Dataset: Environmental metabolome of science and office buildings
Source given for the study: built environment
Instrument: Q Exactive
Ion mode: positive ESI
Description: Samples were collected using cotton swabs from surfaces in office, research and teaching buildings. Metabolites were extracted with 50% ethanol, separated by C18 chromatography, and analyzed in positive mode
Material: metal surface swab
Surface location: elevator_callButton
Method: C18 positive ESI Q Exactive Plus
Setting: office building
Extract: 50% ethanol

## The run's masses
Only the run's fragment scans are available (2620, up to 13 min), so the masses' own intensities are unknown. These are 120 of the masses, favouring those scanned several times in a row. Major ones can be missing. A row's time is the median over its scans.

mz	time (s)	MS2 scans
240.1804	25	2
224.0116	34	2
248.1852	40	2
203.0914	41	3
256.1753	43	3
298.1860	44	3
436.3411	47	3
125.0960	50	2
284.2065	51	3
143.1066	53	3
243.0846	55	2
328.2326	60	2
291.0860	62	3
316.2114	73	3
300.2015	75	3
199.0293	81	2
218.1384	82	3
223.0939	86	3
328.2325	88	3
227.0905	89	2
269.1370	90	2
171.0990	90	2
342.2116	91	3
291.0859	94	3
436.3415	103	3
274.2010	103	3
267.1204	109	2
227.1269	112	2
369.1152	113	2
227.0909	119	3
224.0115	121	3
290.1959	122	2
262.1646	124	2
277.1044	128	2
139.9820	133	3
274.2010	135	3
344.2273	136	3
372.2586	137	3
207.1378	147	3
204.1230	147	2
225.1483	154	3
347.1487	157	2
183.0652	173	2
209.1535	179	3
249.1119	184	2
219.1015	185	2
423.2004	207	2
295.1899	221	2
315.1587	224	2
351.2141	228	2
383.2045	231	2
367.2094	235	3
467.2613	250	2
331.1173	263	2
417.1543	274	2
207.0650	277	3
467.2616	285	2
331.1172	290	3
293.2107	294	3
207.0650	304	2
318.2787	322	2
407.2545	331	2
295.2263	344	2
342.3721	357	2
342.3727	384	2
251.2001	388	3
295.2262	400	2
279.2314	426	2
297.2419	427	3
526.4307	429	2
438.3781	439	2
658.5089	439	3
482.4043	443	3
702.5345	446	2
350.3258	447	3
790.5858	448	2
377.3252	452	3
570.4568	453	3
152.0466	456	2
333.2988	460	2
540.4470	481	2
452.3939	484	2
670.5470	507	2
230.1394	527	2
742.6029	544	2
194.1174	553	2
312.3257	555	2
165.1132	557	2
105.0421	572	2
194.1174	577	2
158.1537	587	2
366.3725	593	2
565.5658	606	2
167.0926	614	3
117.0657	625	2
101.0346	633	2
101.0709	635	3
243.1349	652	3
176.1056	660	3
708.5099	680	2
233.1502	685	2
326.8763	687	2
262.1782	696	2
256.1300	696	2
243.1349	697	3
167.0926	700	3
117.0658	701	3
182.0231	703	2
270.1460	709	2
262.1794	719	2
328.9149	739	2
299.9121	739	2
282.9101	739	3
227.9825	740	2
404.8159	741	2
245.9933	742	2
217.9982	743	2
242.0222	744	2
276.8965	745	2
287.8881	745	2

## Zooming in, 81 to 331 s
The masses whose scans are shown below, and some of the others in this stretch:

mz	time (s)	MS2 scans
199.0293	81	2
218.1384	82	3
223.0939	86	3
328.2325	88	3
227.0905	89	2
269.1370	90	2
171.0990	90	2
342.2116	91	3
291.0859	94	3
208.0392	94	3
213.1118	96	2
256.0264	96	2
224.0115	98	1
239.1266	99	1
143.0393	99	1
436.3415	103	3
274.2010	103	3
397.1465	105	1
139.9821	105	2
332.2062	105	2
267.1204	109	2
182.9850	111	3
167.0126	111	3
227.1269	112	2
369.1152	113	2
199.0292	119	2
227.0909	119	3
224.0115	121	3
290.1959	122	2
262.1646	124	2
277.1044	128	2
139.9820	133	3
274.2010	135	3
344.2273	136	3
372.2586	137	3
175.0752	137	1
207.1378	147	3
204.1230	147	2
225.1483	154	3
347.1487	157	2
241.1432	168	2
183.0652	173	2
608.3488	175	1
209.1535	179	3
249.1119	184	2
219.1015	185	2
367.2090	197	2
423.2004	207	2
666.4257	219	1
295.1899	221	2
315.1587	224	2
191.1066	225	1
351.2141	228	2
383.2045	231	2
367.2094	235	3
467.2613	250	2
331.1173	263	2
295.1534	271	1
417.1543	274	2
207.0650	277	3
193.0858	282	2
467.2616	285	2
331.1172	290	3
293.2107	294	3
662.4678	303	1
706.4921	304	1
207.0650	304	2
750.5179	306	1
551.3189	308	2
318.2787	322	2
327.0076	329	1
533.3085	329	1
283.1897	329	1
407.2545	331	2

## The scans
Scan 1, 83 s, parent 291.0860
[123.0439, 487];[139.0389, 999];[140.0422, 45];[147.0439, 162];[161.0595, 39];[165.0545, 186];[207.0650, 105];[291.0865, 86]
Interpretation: [M+H]+ of epicatechin (C15H14O6); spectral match. OC1Cc2c(O)cc(O)cc2OC1c1ccc(O)c(O)c1 Alternative with the same formula: 3`,4,4`,5,7-Pentahydroxyflavan (Oc1cc(O)c2c(c1)OC(c1ccc(O)c(O)c1)CC2O).

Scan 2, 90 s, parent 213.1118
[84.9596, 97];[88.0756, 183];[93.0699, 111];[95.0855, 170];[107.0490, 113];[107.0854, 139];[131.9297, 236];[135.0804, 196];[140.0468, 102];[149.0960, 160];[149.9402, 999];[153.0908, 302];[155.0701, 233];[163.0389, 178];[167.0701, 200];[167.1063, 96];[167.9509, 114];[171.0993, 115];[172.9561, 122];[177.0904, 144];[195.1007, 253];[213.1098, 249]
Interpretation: Mass differences fit H2O to 195.1007, C2H6O to 167.0701, C2H4O2 to 153.0908, CH2O2 + H2O to 149.0960. Ion C11H17O4+, likely [M+H]+ of C11H16O4; structure open.

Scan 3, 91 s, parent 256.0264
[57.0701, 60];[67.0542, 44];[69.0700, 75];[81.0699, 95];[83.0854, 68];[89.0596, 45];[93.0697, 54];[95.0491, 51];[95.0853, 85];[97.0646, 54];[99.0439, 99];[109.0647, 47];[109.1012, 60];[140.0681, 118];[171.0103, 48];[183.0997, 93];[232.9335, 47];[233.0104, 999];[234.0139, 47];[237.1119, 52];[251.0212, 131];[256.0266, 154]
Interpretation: Fragments with one fitting formula: 99.0439 C5H7O2+, 97.0646 C6H9O+, 95.0491 C6H7O+, 93.0697 C7H9+, 81.0699 C6H9+. No confident formula. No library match.

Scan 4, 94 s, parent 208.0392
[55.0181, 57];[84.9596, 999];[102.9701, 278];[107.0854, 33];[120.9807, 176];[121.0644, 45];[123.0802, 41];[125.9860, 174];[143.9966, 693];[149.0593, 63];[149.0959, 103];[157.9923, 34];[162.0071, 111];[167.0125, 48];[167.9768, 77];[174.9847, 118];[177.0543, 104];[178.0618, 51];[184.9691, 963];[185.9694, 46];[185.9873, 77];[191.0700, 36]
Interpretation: Fragments with one fitting formula: 55.0181 C3H3O+. No confident formula. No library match.

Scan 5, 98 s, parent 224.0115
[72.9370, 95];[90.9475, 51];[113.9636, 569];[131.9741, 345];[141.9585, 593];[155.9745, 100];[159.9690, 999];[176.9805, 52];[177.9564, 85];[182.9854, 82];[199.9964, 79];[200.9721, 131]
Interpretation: Reads as inorganic or metal-containing ion.

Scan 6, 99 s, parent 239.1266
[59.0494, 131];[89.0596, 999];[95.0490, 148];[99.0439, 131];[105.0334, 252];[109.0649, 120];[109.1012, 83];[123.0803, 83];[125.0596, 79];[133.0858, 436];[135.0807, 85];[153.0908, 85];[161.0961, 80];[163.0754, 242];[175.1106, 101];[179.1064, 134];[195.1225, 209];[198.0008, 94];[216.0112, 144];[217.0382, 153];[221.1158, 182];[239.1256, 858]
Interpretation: Mass differences fit H2O to 221.1158, C2H4O2 to 179.1064, CH2O2 + H2O to 175.1106. Fragments with one fitting formula: 133.0858 C6H13O3+, 99.0439 C5H7O2+, 95.0490 C6H7O+, 89.0596 C4H9O2+, 59.0494 C3H7O+. No confident formula. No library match.

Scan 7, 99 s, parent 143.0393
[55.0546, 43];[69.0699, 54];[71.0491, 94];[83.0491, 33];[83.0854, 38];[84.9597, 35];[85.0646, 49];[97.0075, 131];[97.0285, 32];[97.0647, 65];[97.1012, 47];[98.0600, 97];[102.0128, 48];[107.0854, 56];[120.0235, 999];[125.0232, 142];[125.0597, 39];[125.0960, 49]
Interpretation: Fragments with one fitting formula: 98.0600 C5H8NO+, 97.0647 C6H9O+, 71.0491 C4H7O+, 69.0699 C5H9+. No confident formula. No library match.

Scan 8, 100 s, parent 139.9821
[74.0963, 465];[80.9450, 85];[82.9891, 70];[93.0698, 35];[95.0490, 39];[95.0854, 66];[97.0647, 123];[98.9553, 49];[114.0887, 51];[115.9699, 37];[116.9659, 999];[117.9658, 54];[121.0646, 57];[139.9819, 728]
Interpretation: No confident formula. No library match.

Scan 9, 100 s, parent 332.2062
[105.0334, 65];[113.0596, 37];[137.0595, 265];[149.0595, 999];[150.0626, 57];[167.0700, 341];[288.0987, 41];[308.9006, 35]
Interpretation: Ion C16H30NO6+, likely [M+NH4]+ of C16H26O6; structure open. A better scan would help confirm this.

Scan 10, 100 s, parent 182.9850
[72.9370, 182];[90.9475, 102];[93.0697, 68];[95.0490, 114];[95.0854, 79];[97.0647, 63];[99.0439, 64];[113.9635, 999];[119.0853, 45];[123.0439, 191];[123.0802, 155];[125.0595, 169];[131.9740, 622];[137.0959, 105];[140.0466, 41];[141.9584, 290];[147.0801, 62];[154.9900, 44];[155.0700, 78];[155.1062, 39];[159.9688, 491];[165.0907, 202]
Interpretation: Reads as iron adduct ion (FeC5H7N2O2+). A better scan would help confirm this.

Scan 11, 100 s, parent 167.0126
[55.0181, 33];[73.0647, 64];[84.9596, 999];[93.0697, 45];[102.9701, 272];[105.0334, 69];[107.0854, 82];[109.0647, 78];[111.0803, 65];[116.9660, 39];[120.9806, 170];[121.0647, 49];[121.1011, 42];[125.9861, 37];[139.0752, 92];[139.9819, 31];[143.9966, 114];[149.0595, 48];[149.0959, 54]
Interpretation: Reads as inorganic or metal-containing ion.

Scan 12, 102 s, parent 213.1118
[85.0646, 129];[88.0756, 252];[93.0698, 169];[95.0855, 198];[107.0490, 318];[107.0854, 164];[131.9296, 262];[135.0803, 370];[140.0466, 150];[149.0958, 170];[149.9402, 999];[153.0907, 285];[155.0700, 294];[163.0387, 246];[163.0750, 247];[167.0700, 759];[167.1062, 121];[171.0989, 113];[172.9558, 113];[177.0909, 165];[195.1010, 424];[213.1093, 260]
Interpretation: Mass differences fit H2O to 195.1010, C2H6O to 167.0700, C2H4O2 to 153.0907, CH2O2 + H2O to 149.0958. Ion C11H17O4+, likely [M+H]+ of C11H16O4; structure open.

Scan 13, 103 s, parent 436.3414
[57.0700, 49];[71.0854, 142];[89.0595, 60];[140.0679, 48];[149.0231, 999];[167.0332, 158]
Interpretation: Ion C26H46NO4+, likely [M+NH4]+ of C26H42O4; structure open. Class: Benzene and substituted derivatives.
Possible structures for C26H42O4 [M+NH4]+ (probability):
11% Dinonyl phthalate, CCCCCCCCCOC(=O)c1ccccc1C(=O)OCCCCCCCCC
5% Octyl decyl phthalate, CCCCCCCCCCOC(=O)c1ccccc1C(=O)OCCCCCCCC
4% 1-O-heptyl 2-O-undecyl benzene-1,2-dicarboxylate, CCCCCCCCCCCOC(=O)c1ccccc1C(=O)OCCCCCCC
3% bis(2-ethylheptyl) benzene-1,2-dicarboxylate, CCCCCC(CC)COC(=O)c1ccccc1C(=O)OCC(CC)CCCCC
77% not listed

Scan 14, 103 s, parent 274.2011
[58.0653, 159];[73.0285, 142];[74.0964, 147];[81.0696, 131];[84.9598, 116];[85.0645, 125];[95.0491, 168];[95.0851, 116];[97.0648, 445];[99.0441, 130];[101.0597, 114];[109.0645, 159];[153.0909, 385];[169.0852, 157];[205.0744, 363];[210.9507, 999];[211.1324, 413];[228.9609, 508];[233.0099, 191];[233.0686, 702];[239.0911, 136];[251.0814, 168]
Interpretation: Ion formula C14H28NO4+; adduct and structure open. A better scan would help confirm this. Some main peaks are unassigned, so the spectrum may be mixed.

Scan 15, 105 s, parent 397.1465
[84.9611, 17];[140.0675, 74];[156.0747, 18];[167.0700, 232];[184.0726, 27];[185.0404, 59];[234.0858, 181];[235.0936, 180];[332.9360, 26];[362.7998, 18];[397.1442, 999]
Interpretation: Mass differences fit C6H10O5 to 235.0936. [M+Na]+ of C17H26O9; a weak lead is Dihydrosyringin, COc1cc(CCCO)cc(OC)c1OC1OC(CO)C(O)C(O)C1O or something close to it.
Possible structures for C17H26O9 [M+Na]+ (probability):
41% Dihydrosyringin, COc1cc(CCCO)cc(OC)c1OC1OC(CO)C(O)C(O)C1O
59% not listed

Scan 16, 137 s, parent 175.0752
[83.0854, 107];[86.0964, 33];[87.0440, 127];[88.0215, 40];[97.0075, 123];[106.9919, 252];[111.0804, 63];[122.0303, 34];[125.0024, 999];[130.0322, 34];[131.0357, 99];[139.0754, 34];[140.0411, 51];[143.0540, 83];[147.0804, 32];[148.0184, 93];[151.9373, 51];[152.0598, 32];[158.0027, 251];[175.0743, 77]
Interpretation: Best ion formula, uncertain: C11H11O2+. Possibly formed in the source. Some main peaks are unassigned, so the spectrum may be mixed.

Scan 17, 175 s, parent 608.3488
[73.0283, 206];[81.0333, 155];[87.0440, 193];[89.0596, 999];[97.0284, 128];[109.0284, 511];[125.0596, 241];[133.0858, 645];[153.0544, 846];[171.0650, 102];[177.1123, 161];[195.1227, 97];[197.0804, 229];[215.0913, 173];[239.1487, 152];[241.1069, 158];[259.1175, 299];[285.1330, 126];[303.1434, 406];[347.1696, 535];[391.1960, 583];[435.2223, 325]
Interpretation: Fragments with one fitting formula: 153.0544 C8H9O3+, 133.0858 C6H13O3+, 125.0596 C7H9O2+, 109.0284 C6H5O2+, 89.0596 C4H9O2+. No confident formula. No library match.

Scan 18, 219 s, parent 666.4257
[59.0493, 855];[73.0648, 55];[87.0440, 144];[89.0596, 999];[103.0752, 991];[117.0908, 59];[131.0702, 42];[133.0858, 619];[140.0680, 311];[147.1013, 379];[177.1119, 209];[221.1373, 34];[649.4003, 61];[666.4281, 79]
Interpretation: Tentatively COCCOCCOCCOCCOCCOCCOCCOCCOCCOCCOCCOCCOCCOCCO (C29H60O15, [M+NH4]+). Class: Organooxygen compounds.
Possible structures for C29H60O15 [M+NH4]+ (probability):
70% COCCOCCOCCOCCOCCOCCOCCOCCOCCOCCOCCOCCOCCOCCO
30% not listed

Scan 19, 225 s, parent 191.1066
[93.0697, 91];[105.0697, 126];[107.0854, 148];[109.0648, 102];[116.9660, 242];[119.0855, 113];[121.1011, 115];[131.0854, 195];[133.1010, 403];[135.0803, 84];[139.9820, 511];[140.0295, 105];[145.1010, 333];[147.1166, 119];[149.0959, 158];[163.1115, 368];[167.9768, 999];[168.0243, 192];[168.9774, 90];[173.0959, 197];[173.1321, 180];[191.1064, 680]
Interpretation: Mass differences fit H2O to 173.0959, CO to 163.1115, CH2O2 to 145.1010, C2H4O2 to 131.0854. Ion formula C12H15O2+; adduct and structure open. Possibly formed in the source.

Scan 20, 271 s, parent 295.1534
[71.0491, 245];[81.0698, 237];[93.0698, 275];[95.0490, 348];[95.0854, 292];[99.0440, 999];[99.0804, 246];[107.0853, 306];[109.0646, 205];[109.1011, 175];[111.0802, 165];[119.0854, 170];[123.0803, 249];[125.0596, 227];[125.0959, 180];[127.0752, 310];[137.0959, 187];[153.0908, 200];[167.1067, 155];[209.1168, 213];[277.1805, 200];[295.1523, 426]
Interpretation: Fragments with one fitting formula: 127.0752 C7H11O2+, 107.0853 C8H11+, 99.0440 C5H7O2+, 95.0854 C7H11+, 95.0490 C6H7O+. Formula candidates: C16H23O5+, score 0.83. If right, neutral C16H22O5, [M+H]+. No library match.

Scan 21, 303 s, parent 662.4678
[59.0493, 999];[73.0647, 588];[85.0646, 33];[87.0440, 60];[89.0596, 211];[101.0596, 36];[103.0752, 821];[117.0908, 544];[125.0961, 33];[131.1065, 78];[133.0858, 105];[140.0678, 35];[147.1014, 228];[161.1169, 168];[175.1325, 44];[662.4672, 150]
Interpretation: Best ion formula, uncertain: C31H68NO13+. Class: Organooxygen compounds.
Possible structures for C31H64O13 [M+NH4]+ (probability):
49% CCCCCCOCCOCCOCCOCCOCCOCCOCCOCCOCCOCCOCCOCCOC
51% not listed

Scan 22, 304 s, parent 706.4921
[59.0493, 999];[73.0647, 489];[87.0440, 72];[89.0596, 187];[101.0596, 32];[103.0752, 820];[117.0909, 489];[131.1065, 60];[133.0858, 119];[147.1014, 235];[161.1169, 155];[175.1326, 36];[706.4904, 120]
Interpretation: Best ion formula, uncertain: C33H72NO14+.
Possible structures for C33H68O14 [M+NH4]+ (probability):
12% CCCCCCOCCOCCOCCOCCOCCOCCOCCOCCOCCOCCOCCOCCOCCOC (in silico)
88% not listed

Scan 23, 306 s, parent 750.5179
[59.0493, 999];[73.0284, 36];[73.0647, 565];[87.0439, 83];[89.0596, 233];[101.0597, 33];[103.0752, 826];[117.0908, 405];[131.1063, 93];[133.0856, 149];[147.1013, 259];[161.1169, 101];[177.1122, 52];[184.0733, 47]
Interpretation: Fragments with one fitting formula: 147.1013 C7H15O3+, 117.0908 C6H13O2+, 103.0752 C5H11O2+, 73.0647 C4H9O+, 59.0493 C3H7O+. No confident formula. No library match.

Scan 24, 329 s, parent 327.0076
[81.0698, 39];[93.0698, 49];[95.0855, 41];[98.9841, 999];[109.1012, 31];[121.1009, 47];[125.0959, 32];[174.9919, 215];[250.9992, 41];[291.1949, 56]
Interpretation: Best ion formula, uncertain: C9H19Cl3O4P+.
Possible structures for C9H18Cl3O4P [M+H]+ (probability):
36% Tris(2-chloropropyl) phosphate, CC(Cl)COP(=O)(OCC(C)Cl)OCC(C)Cl
17% Tris(1-chloro-2-propyl)phosphate, CC(CCl)OP(=O)(OC(C)CCl)OC(C)CCl
6% bis(1-chloropropan-2-yl) 2-chloropropyl phosphate, CC(Cl)COP(=O)(OC(C)CCl)OC(C)CCl
4% 1-chloropropan-2-yl bis(2-chloropropyl) phosphate, CC(Cl)COP(=O)(OCC(C)Cl)OC(C)CCl
4% Tris(3-chloropropyl) phosphate, O=P(OCCCCl)(OCCCCl)OCCCCl
33% not listed

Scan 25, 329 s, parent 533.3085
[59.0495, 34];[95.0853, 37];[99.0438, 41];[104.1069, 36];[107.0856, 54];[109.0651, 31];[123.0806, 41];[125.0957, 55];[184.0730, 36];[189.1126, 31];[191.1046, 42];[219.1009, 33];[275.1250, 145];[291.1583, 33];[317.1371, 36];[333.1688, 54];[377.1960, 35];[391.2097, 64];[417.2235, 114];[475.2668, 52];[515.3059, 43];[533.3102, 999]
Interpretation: Best ion formula, uncertain: C28H46NaO8+.

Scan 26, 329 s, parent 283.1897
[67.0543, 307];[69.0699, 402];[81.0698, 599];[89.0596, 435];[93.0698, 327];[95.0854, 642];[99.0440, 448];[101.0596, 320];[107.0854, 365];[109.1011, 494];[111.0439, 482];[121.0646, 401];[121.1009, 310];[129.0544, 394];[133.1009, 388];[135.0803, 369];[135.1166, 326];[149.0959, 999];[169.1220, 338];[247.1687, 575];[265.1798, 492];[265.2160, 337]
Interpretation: Mass differences fit H2O to 265.1798, 2 H2O to 247.1687. Ion C16H27O4+, likely [M+H]+ of C16H26O4; structure open. A better scan would help confirm this.
Possible structures for C16H26O4 [M+H]+ (probability):
8% CCCCCC=CC=CCOC(=O)CCCCC(=O)O (in silico)
5% 6-(3,7-dimethylocta-2,6-dienoxy)-6-oxohexanoic acid, CC(C)=CCCC(C)=CCOC(=O)CCCCC(=O)O
87% not listed

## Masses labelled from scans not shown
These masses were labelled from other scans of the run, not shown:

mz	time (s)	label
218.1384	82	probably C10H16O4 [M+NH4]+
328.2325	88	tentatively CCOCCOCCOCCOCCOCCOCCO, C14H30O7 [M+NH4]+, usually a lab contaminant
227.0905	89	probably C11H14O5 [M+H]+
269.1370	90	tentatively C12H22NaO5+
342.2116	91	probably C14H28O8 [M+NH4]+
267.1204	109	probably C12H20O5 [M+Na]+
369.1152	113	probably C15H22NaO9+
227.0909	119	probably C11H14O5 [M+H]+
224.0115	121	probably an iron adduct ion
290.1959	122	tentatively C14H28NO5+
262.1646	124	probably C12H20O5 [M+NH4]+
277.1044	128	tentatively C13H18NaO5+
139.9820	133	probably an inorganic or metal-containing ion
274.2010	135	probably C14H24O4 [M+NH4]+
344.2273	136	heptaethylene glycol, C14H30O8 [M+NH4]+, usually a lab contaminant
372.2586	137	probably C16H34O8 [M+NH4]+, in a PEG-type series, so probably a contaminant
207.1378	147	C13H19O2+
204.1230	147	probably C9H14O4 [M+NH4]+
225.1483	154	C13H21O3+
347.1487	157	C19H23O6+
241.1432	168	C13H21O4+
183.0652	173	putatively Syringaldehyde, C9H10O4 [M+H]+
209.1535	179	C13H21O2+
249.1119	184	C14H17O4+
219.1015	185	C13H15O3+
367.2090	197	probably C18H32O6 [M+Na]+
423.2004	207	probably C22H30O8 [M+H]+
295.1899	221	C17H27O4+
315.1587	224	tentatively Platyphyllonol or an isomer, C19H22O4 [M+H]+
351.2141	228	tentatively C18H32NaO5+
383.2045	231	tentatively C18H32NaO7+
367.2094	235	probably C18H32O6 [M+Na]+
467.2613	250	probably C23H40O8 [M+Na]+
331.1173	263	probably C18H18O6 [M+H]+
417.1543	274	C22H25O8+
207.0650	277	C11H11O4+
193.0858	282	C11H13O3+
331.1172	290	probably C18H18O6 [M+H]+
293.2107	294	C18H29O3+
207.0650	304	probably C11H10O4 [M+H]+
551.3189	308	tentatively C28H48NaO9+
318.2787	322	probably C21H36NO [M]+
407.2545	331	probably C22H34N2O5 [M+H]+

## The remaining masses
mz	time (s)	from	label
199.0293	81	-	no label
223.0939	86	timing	probably [M+Na]+ of the molecule that gives 218.1384 (C10H16O4)
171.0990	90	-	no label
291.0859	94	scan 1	putatively epicatechin or an isomer, C15H14O6 [M+H]+
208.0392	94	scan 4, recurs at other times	no label (perhaps background, or a peak's tail)
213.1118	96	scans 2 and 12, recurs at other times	probably C11H16O4 [M+H]+ (perhaps background, or a peak's tail)
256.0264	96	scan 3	no label
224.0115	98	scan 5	probably an inorganic or metal-containing ion
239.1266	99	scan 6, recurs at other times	no label (perhaps background, or a peak's tail)
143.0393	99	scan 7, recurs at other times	no label (perhaps background, or a peak's tail)
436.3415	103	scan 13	probably C26H42O4 [M+NH4]+
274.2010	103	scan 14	probably C14H28NO4+ (the spectrum may be mixed)
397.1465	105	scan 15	tentatively Dihydrosyringin or an isomer, C17H26O9 [M+Na]+
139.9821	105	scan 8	no label
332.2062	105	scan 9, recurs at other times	probably C16H26O6 [M+NH4]+ (perhaps background, or a peak's tail)
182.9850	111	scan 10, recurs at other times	probably an iron adduct ion (perhaps background, or a peak's tail)
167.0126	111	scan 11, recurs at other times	probably an inorganic or metal-containing ion (perhaps background, or a peak's tail)
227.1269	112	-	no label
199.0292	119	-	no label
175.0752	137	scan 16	tentatively C11H11O2+ (the spectrum may be mixed)
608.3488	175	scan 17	no label
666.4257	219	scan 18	tentatively COCCOCCOCCOCCOCCOCCOCCOCCOCCOCCOCCOCCOCCOCCO, C29H60O15 [M+NH4]+, usually a lab contaminant
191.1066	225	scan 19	C12H15O2+
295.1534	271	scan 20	no label
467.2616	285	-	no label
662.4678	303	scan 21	tentatively C31H68NO13+
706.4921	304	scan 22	tentatively C33H72NO14+
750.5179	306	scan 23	no label
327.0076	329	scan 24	tentatively C9H19Cl3O4P+
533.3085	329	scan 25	tentatively C28H46NaO8+
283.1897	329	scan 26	probably C16H26O4 [M+H]+

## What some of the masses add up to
- At 82 s, 2 masses probably come from one molecule, C10H16O4: 218.1384 [M+NH4]+ and 223.0939 [M+Na]+.